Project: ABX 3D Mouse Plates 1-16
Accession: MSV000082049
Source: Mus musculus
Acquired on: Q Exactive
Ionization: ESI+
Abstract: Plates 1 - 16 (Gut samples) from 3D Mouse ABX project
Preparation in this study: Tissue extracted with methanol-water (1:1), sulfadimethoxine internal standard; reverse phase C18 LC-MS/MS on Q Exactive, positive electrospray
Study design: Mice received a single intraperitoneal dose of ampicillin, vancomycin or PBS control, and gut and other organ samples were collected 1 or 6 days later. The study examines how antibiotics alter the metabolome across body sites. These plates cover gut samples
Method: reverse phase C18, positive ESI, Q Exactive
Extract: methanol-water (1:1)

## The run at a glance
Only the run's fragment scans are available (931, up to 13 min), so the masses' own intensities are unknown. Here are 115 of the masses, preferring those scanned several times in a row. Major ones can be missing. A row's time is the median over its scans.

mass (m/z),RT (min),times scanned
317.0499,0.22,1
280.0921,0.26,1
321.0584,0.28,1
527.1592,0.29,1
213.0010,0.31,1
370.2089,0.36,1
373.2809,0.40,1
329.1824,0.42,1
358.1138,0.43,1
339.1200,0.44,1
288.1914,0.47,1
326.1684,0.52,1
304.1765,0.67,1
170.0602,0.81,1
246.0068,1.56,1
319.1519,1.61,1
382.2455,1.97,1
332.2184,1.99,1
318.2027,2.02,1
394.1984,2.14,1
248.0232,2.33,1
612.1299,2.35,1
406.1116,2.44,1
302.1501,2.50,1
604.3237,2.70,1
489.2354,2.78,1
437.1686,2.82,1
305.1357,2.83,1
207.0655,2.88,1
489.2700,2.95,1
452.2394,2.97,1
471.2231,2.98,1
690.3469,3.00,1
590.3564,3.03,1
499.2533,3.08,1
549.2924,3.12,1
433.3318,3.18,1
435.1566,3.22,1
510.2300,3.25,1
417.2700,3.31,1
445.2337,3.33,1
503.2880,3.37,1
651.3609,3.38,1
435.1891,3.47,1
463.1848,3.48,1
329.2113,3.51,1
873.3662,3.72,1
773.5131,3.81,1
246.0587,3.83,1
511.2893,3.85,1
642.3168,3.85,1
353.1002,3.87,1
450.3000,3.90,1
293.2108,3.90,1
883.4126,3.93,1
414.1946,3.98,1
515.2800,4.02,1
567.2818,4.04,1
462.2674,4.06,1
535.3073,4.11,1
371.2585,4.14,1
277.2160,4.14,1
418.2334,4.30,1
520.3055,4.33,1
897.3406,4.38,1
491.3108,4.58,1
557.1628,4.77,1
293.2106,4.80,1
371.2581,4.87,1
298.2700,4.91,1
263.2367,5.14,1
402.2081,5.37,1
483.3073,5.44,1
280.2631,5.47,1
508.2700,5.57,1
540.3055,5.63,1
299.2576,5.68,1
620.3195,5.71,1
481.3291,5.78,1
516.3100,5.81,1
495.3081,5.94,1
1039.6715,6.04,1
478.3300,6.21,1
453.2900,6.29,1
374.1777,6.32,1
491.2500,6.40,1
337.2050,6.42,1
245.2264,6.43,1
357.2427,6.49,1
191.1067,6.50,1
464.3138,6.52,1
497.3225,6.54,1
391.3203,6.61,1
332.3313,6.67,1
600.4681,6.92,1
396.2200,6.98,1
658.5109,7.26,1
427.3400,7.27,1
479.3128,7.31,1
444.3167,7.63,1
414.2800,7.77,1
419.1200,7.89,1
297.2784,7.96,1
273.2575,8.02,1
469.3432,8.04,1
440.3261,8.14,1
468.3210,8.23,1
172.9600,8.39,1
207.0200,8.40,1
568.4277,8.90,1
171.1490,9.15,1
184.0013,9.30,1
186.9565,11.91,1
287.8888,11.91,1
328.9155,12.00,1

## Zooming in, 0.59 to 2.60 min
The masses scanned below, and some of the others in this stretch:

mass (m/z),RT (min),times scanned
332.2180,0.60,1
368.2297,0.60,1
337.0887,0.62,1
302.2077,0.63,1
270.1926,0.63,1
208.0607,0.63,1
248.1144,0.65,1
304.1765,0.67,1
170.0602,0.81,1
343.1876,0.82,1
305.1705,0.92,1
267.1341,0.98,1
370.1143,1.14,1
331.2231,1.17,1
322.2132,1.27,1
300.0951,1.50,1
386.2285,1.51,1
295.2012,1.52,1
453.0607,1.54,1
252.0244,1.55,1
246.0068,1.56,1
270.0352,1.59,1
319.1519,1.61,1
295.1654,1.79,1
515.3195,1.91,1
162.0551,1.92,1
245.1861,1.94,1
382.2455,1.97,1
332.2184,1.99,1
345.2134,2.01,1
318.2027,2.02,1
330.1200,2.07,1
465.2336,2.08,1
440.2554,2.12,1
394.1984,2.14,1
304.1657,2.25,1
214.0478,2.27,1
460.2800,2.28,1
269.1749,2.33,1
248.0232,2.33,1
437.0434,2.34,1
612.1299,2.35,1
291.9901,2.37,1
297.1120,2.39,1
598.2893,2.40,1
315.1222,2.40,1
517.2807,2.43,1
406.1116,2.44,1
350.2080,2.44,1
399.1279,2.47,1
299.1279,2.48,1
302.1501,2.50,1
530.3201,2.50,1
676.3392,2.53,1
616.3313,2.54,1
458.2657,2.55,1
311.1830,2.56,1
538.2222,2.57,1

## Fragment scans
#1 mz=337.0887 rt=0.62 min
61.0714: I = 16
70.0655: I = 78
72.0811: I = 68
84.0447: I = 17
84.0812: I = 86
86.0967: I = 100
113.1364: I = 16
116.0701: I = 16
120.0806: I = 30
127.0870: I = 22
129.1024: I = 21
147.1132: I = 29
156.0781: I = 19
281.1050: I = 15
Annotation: Fragments with one fitting formula: 147.1132 C6H15N2O2+, 129.1024 C6H13N2O+, 127.0870 C6H11N2O+, 120.0806 C8H10N+, 86.0967 C5H12N+, 84.0812 C5H10N+, 84.0447 C4H6NO+, 72.0811 C4H10N+, 70.0655 C4H8N+. Possible markers: 120.0806 (phenylalanine immonium), 86.0967 (leucine or isoleucine immonium), 84.0812 (lysine or pipecolate immonium). Candidate ion formulas, none certain: C11H17N2O10+ 0.19. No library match.

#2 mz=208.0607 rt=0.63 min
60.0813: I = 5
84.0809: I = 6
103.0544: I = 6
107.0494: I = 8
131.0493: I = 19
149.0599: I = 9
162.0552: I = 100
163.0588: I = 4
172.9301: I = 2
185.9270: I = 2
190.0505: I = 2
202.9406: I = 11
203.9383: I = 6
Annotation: Tentative composition C10H10NO4+.
Fragment ions: 103.0544: C8H7+; 107.0494: C7H7O+; 131.0493: C9H7O+; 149.0599: C9H9O2+; 162.0552: C9H8NO2+

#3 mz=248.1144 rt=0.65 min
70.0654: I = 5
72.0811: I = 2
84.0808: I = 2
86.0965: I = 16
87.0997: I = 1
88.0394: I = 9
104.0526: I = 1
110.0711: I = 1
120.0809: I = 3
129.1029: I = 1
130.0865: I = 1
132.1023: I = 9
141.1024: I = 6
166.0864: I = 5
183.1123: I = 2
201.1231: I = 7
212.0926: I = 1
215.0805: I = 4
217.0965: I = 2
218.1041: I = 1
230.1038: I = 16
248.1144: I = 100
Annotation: Tentatively Methionylproline, CSCCC(N)C(=O)N1CCCC1C(=O)O or a related isomer (C10H18N2O3S, [M+H]+). Likely class: Carboxylic acids and derivatives. The selected precursor is its M+1 isotope peak.

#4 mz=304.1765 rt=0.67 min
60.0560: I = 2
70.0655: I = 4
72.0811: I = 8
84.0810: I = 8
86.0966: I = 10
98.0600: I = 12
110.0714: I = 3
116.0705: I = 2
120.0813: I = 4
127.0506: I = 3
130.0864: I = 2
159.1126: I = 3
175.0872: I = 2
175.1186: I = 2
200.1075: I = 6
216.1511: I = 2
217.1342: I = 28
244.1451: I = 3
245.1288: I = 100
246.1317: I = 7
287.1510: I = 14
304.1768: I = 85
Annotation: [M+H]+ of C15H21N5O2; probably N=C(N)NCCCC1NC(=O)C(Cc2ccccc2)NC1=O or a near isomer. Likely class: Carboxylic acids and derivatives.
Fragment ions: 72.0811: C4H10N+; 84.0810: C5H10N+; 86.0966: C5H12N+; 98.0600: C5H8NO+; 200.1075: C13H14NO+; 217.1342: C13H17N2O+; 245.1288: C14H17N2O2+; 287.1510: C15H19N4O2+; 304.1768: C15H22N5O2+ precursor

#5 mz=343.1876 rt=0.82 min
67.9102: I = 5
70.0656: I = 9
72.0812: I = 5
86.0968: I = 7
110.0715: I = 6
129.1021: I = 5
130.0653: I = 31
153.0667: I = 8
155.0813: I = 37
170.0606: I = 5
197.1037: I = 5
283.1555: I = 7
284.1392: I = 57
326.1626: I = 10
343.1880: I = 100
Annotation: Tentatively NC(N)=NCCCC1NC(=O)C(Cc2c[nH]c3ccccc23)NC1=O or a related isomer (C17H22N6O2, [M+H]+). Likely class: Indoles and derivatives.
Fragment ions: 70.0656: C4H8N+; 72.0812: C4H10N+; 86.0968: C5H12N+; 110.0715: C5H8N3+; 129.1021: C6H13N2O+; 130.0653: C9H8N+; 153.0667: C7H9N2O2+; 155.0813: C7H11N2O2+; 170.0606: C11H8NO+; 197.1037: C8H13N4O2+; 283.1555: C16H19N4O+; 284.1392: C16H18N3O2+; 326.1626: C17H20N5O2+; 343.1880: C17H23N6O2+ precursor

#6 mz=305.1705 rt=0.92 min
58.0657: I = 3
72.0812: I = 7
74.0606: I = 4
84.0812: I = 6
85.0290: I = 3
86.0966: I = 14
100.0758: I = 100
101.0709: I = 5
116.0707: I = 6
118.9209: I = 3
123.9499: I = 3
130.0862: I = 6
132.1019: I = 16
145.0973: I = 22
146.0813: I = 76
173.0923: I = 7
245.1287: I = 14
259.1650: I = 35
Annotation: Likely formula C13H24N2O6 ([M+H]+, ion C13H25N2O6+). Likely class: Carboxylic acids and derivatives.
Fragment ions: 72.0812: C4H10N+; 74.0606: C3H8NO+; 84.0812: C5H10N+; 86.0966: C5H12N+; 100.0758: C5H10NO+; 101.0709: C4H9N2O+; 116.0707: C5H10NO2+; 130.0862: C6H12NO2+; 132.1019: C6H14NO2+; 145.0973: C6H13N2O2+; 146.0813: C6H12NO3+; 173.0923: C7H13N2O3+; 259.1650: C12H23N2O4+
Ranked candidates for C13H24N2O6 [M+H]+: 5% CCC(C)C(NC(=O)C(NC(C)C(=O)O)C(C)O)C(=O)O (in silico); 5% CCC(C)C(NC(=O)C(C)NC(C(=O)O)C(C)O)C(=O)O (in silico); 90% something else

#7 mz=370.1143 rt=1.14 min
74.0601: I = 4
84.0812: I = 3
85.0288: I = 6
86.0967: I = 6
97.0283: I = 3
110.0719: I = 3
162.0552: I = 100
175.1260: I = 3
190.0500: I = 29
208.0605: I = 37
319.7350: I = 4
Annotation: Likely formula C16H19NO9 ([M+H]+, ion C16H20NO9+).
Fragment ions: 85.0288: C4H5O2+; 86.0967: C5H12N+; 162.0552: C9H8NO2+; 190.0500: C10H8NO3+; 208.0605: C10H10NO4+
Ranked candidates for C16H19NO9 [M+H]+: 22% 7-hydroxy-2-oxindole-3-acetic acid beta-glucoside, O=C(O)CC1C(=O)Nc2c(OC3OC(CO)C(O)C(O)C3O)cccc21; 78% something else

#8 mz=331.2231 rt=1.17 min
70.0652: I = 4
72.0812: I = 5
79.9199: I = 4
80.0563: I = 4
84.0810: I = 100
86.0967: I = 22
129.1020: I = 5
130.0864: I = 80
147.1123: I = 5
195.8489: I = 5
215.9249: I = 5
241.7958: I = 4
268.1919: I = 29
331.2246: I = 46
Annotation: Likely formula C16H30N2O5 ([M+H]+, ion C16H31N2O5+). Likely class: Carboxylic acids and derivatives.
Fragment ions: 72.0812: C4H10N+; 84.0810: C5H10N+; 86.0967: C5H12N+; 129.1020: C6H13N2O+; 130.0864: C6H12NO2+; 147.1123: C6H15N2O2+; 268.1919: C15H26NO3+; 331.2246: C16H31N2O5+ precursor
Ranked candidates for C16H30N2O5 [M+H]+: 12% NC(CCCCNC(=O)CCCCCCCCC(=O)O)C(=O)O (in silico); 7% NCCCCC(NC(=O)CCCCCCCCC(=O)O)C(=O)O (in silico); 81% something else

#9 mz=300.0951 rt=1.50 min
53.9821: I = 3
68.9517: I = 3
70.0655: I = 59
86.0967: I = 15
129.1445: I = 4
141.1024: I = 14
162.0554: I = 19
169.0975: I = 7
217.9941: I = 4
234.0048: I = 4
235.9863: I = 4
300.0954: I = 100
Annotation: Fragments with one fitting formula: 169.0975 C8H13N2O2+, 141.1024 C7H13N2O+, 86.0967 C5H12N+, 70.0655 C4H8N+. Possible markers: 86.0967 (leucine or isoleucine immonium), 70.0655 (proline immonium). Candidate ion formulas, none certain: C10H14N5O6+ 0.12. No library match.

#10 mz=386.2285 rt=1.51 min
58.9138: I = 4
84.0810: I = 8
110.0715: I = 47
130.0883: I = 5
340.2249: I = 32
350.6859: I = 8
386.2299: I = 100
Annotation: Tentative composition C18H32N3O6+. Likely class: Carboxylic acids and derivatives. This scan alone may not settle the call.
Fragment ions: 84.0810: C5H10N+; 110.0715: C5H8N3+; 340.2249: C17H30N3O4+; 386.2299: C18H32N3O6+ precursor

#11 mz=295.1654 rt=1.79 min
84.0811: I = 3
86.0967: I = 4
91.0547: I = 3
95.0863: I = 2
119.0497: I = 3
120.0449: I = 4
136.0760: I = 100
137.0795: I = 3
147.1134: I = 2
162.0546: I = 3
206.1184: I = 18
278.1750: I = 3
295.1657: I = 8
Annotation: C15H22N2O4, [M+H]+: H-Tyr-Ile-OH or an isomer (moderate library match). CCC(C)C(NC(=O)C(N)Cc1ccc(O)cc1)C(=O)O The spectrum does not separate it from H-Tyr-Leu-OH (CC(C)CC(NC(=O)C(N)Cc1ccc(O)cc1)C(=O)O). Belongs to Organic acids and derivatives > Carboxylic acids and derivatives.
Fragment ions: 86.0967: C5H12N+; 91.0547: C7H7+; 119.0497: C8H7O+; 120.0449: C7H6NO+; 136.0760: C8H10NO+; 295.1657: C15H23N2O4+ precursor

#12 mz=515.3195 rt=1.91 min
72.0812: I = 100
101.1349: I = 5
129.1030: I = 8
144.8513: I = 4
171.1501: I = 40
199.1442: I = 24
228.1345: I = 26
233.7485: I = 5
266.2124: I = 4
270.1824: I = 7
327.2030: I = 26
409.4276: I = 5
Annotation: Likely formula C23H42N6O7 ([M+H]+, ion C23H43N6O7+).
Fragment ions: 72.0812: C4H10N+; 129.1030: C6H13N2O+; 171.1501: C9H19N2O+; 199.1442: C10H19N2O2+; 228.1345: C10H18N3O3+; 266.2124: C16H28NO2+; 270.1824: C13H24N3O3+; 327.2030: C15H27N4O4+

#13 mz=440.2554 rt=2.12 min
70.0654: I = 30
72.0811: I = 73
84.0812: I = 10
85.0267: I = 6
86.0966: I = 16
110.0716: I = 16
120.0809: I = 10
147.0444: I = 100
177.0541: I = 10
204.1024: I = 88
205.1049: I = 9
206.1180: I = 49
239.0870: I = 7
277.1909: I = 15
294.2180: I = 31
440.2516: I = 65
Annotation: Fragments with one fitting formula: 120.0809 C8H10N+, 110.0716 C5H8N3+, 86.0966 C5H12N+, 84.0812 C5H10N+, 72.0811 C4H10N+, 70.0654 C4H8N+. Possible markers: 110.0716 (histidine immonium), 86.0966 (leucine or isoleucine immonium), 70.0654 (proline immonium). Candidate ion formulas, none certain: C25H34N3O4+ 0.18. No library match. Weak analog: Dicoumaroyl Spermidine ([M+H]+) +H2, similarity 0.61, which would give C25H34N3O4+.

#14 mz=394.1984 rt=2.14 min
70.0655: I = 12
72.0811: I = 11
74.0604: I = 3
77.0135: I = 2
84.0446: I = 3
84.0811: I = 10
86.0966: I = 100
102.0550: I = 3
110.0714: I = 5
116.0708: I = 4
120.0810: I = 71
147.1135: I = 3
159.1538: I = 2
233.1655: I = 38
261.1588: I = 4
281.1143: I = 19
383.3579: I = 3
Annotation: Tentatively Ile-Phe-Asp, CCC(C)C(N)C(=O)NC(Cc1ccccc1)C(=O)NC(CC(=O)O)C(=O)O or a related isomer (C19H27N3O6, [M+H]+). Likely class: Carboxylic acids and derivatives.
Fragment ions: 70.0655: C4H8N+; 72.0811: C4H10N+; 84.0811: C5H10N+; 86.0966: C5H12N+; 110.0714: C5H8N3+; 120.0810: C8H10N+; 233.1655: C14H21N2O+; 281.1143: C13H17N2O5+

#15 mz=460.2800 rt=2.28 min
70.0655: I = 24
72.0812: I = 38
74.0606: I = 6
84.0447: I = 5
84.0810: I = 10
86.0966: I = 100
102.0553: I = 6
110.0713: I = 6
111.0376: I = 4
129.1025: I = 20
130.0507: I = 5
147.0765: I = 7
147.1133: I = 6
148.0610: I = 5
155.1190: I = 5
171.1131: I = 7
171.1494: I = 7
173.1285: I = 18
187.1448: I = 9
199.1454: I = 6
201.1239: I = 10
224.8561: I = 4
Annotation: Fragments with one fitting formula: 171.1494 C9H19N2O+, 171.1131 C8H15N2O2+, 147.1133 C6H15N2O2+, 147.0765 C5H11N2O3+, 129.1025 C6H13N2O+, 110.0713 C5H8N3+, 102.0553 C4H8NO2+, 86.0966 C5H12N+, 84.0810 C5H10N+, 84.0447 C4H6NO+, 74.0606 C3H8NO+, 72.0812 C4H10N+, 70.0655 C4H8N+. Possible markers: 86.0966 (leucine or isoleucine immonium), 70.0655 (proline immonium). Candidate ion formulas, none certain: C25H38N3O5+ 0.47. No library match.

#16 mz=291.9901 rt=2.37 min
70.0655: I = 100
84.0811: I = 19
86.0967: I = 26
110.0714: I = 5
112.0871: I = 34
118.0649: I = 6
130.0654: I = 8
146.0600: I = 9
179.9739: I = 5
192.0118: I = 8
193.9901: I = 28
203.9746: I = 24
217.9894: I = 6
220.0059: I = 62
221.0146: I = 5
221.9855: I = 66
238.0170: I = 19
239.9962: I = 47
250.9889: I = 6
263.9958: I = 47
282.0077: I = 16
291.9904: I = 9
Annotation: Reads as iron adduct ion (FeC11H10NO5+).

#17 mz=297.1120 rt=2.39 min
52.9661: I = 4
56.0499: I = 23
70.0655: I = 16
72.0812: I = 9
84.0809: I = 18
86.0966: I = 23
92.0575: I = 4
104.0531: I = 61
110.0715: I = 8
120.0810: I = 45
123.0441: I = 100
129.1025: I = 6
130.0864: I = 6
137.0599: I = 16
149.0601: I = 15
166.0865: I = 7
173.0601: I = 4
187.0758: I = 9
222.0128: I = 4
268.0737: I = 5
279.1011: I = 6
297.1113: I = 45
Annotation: Fragments with one fitting formula: 130.0864 C6H12NO2+, 129.1025 C6H13N2O+, 123.0441 C7H7O2+, 120.0810 C8H10N+, 110.0715 C5H8N3+, 86.0966 C5H12N+, 84.0809 C5H10N+, 72.0812 C4H10N+, 70.0655 C4H8N+, 56.0499 C3H6N+. Possible markers: 120.0810 (phenylalanine immonium), 86.0966 (leucine or isoleucine immonium), 84.0809 (lysine or pipecolate immonium). Candidate ion formulas, none certain: C11H17N6O2S+ 0.28. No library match.

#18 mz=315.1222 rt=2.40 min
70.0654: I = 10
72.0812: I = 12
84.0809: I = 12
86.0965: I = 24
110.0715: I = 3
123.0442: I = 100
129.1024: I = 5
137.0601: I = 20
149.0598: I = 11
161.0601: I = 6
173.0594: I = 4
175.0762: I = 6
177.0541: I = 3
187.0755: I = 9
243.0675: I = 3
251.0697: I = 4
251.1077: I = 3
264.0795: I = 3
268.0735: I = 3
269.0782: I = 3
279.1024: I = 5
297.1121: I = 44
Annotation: Neutral losses: H2O to 297.1121. Fragments with one fitting formula: 123.0442 C7H7O2+, 86.0965 C5H12N+, 84.0809 C5H10N+, 72.0812 C4H10N+, 70.0654 C4H8N+. Possible markers: 86.0965 (leucine or isoleucine immonium). Candidate ion formulas, none certain: C13H20ClN4O3+ 0.09. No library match.

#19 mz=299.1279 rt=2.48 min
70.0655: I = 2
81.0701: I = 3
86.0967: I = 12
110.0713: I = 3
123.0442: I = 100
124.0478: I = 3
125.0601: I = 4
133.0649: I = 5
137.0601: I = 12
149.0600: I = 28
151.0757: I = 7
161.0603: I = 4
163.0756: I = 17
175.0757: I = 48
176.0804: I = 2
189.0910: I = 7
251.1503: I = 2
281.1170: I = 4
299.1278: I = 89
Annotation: Precursor ion composition C18H19O4+; no structure assigned.
Fragment ions: 123.0442: C7H7O2+; 125.0601: C7H9O2+; 133.0649: C9H9O+; 137.0601: C8H9O2+; 149.0600: C9H9O2+; 151.0757: C9H11O2+; 163.0756: C10H11O2+; 175.0757: C11H11O2+; 189.0910: C12H13O2+; 281.1170: C18H17O3+; 299.1278: C18H19O4+ precursor

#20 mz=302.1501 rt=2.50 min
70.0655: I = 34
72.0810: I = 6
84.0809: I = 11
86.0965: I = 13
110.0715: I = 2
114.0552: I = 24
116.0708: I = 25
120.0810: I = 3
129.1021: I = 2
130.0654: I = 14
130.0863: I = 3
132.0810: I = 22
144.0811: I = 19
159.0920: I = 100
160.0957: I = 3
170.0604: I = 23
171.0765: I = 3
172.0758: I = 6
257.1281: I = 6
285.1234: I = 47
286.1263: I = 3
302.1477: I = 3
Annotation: Tentative: trp-pro (C16H19N3O3, [M+H]+), NC(Cc1c[nH]c2ccccc12)C(=O)N1CCCC1C(=O)O, or a close isomer. Belongs to Organic acids and derivatives / Carboxylic acids and derivatives.
Fragment ions: 132.0810: C9H10N+; 144.0811: C10H10N+; 159.0920: C10H11N2+; 170.0604: C11H8NO+; 257.1281: C15H17N2O2+; 285.1234: C16H17N2O3+; 302.1477: C16H20N3O3+ precursor

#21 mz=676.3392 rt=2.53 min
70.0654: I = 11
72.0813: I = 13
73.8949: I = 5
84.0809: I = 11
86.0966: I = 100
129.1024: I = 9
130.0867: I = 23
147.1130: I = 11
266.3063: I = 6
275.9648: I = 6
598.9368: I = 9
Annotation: Fragments with one fitting formula: 147.1130 C6H15N2O2+, 130.0867 C6H12NO2+, 129.1024 C6H13N2O+, 86.0966 C5H12N+, 84.0809 C5H10N+, 72.0813 C4H10N+, 70.0654 C4H8N+. Possible markers: 86.0966 (leucine or isoleucine immonium). No formula scored well. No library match.

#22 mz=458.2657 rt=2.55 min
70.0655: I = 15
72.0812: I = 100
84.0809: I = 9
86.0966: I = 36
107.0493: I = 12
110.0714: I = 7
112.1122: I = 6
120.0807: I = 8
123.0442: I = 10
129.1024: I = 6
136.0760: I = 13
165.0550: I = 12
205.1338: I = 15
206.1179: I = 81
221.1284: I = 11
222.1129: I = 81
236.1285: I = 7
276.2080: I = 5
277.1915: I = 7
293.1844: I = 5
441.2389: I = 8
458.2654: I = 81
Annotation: Likely formula C25H35N3O5 ([M+H]+, ion C25H36N3O5+). Likely class: Phenols.
Fragment ions: 70.0655: C4H8N+; 72.0812: C4H10N+; 84.0809: C5H10N+; 86.0966: C5H12N+; 107.0493: C7H7O+; 110.0714: C5H8N3+; 112.1122: C7H14N+; 120.0807: C8H10N+; 123.0442: C7H7O2+; 129.1024: C6H13N2O+; 136.0760: C8H10NO+; 165.0550: C9H9O3+; 205.1338: C12H17N2O+; 206.1179: C12H16NO2+; 221.1284: C12H17N2O2+; 222.1129: C12H16NO3+; 236.1285: C13H18NO3+; 276.2080: C16H26N3O+; 277.1915: C16H25N2O2+; 441.2389: C25H33N2O5+; 458.2654: C25H36N3O5+ precursor
Ranked candidates for C25H35N3O5 [M+H]+: 10% NCCCCN(CCCNC(=O)CCc1ccc(O)cc1)C(=O)CCc1ccc(O)c(O)c1 (in silico); 6% NCCCCN(CCCNC(=O)CCc1ccc(O)c(O)c1)C(=O)CCc1ccc(O)cc1 (in silico); 84% something else

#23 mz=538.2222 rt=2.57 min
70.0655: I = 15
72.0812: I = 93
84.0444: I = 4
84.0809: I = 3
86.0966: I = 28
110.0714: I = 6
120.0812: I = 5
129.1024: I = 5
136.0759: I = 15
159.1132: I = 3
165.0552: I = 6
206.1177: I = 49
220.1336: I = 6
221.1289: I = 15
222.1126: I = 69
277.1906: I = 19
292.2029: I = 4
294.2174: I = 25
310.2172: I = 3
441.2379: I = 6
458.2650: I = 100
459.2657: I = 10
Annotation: Likely formula C25H35N3O8S ([M+H]+, ion C25H36N3O8S+).
Fragment ions: 70.0655: C4H8N+; 72.0812: C4H10N+; 86.0966: C5H12N+; 110.0714: C5H8N3+; 120.0812: C8H10N+; 129.1024: C6H13N2O+; 136.0759: C8H10NO+; 165.0552: C9H9O3+; 206.1177: C12H16NO2+; 220.1336: C13H18NO2+; 221.1289: C12H17N2O2+; 222.1126: C12H16NO3+; 277.1906: C16H25N2O2+; 294.2174: C16H28N3O2+; 441.2379: C25H33N2O5+; 458.2650: C25H36N3O5+

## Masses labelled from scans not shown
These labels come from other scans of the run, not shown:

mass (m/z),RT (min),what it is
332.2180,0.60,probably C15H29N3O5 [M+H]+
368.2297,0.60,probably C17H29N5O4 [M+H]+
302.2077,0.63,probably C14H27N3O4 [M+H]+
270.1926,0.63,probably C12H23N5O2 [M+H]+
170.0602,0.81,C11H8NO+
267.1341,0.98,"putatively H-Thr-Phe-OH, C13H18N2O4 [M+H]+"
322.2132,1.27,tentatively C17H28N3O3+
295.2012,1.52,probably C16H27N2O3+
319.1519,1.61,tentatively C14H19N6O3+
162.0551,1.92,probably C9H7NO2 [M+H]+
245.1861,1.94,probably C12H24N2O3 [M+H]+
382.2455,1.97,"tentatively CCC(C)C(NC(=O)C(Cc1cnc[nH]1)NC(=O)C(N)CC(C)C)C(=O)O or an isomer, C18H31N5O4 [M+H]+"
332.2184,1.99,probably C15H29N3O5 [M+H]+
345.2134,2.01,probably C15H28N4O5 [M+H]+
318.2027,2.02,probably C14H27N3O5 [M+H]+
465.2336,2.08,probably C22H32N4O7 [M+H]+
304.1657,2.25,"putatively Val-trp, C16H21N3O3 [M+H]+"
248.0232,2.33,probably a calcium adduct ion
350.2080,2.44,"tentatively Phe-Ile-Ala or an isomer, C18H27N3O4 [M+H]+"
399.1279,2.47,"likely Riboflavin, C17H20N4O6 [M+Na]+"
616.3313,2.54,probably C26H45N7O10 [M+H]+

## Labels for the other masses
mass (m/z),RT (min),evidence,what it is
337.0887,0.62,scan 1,unassigned
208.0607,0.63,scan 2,tentatively C10H10NO4+
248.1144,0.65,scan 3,perhaps an isotope peak of C10H19N2O3S+
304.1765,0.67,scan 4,"likely N=C(N)NCCCC1NC(=O)C(Cc2ccccc2)NC1=O or an isomer, C15H21N5O2 [M+H]+"
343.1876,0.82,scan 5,"tentatively NC(N)=NCCCC1NC(=O)C(Cc2c[nH]c3ccccc23)NC1=O or an isomer, C17H22N6O2 [M+H]+"
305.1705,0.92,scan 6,probably C13H24N2O6 [M+H]+
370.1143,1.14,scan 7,probably C16H19NO9 [M+H]+
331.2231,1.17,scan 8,probably C16H30N2O5 [M+H]+
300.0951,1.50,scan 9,unassigned
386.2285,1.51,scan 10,tentatively C18H32N3O6+
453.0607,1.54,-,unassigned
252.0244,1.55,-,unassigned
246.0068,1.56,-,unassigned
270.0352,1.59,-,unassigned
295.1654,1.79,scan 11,"tentatively H-Tyr-Ile-OH or an isomer, C15H22N2O4 [M+H]+"
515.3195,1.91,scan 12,probably C23H42N6O7 [M+H]+
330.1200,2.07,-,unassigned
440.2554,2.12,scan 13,unassigned
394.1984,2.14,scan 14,"tentatively Ile-Phe-Asp or an isomer, C19H27N3O6 [M+H]+"
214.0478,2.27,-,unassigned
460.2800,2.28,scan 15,unassigned
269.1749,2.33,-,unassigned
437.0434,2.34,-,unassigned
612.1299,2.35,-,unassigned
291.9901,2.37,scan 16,probably an iron adduct ion
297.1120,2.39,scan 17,unassigned
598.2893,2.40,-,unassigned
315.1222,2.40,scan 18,unassigned
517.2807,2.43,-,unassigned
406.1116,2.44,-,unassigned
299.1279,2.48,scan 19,C18H19O4+
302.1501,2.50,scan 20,"tentatively trp-pro or an isomer, C16H19N3O3 [M+H]+"
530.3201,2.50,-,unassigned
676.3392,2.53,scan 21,unassigned
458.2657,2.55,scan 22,probably C25H35N3O5 [M+H]+
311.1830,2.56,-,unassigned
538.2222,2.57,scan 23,probably C25H35N3O8S [M+H]+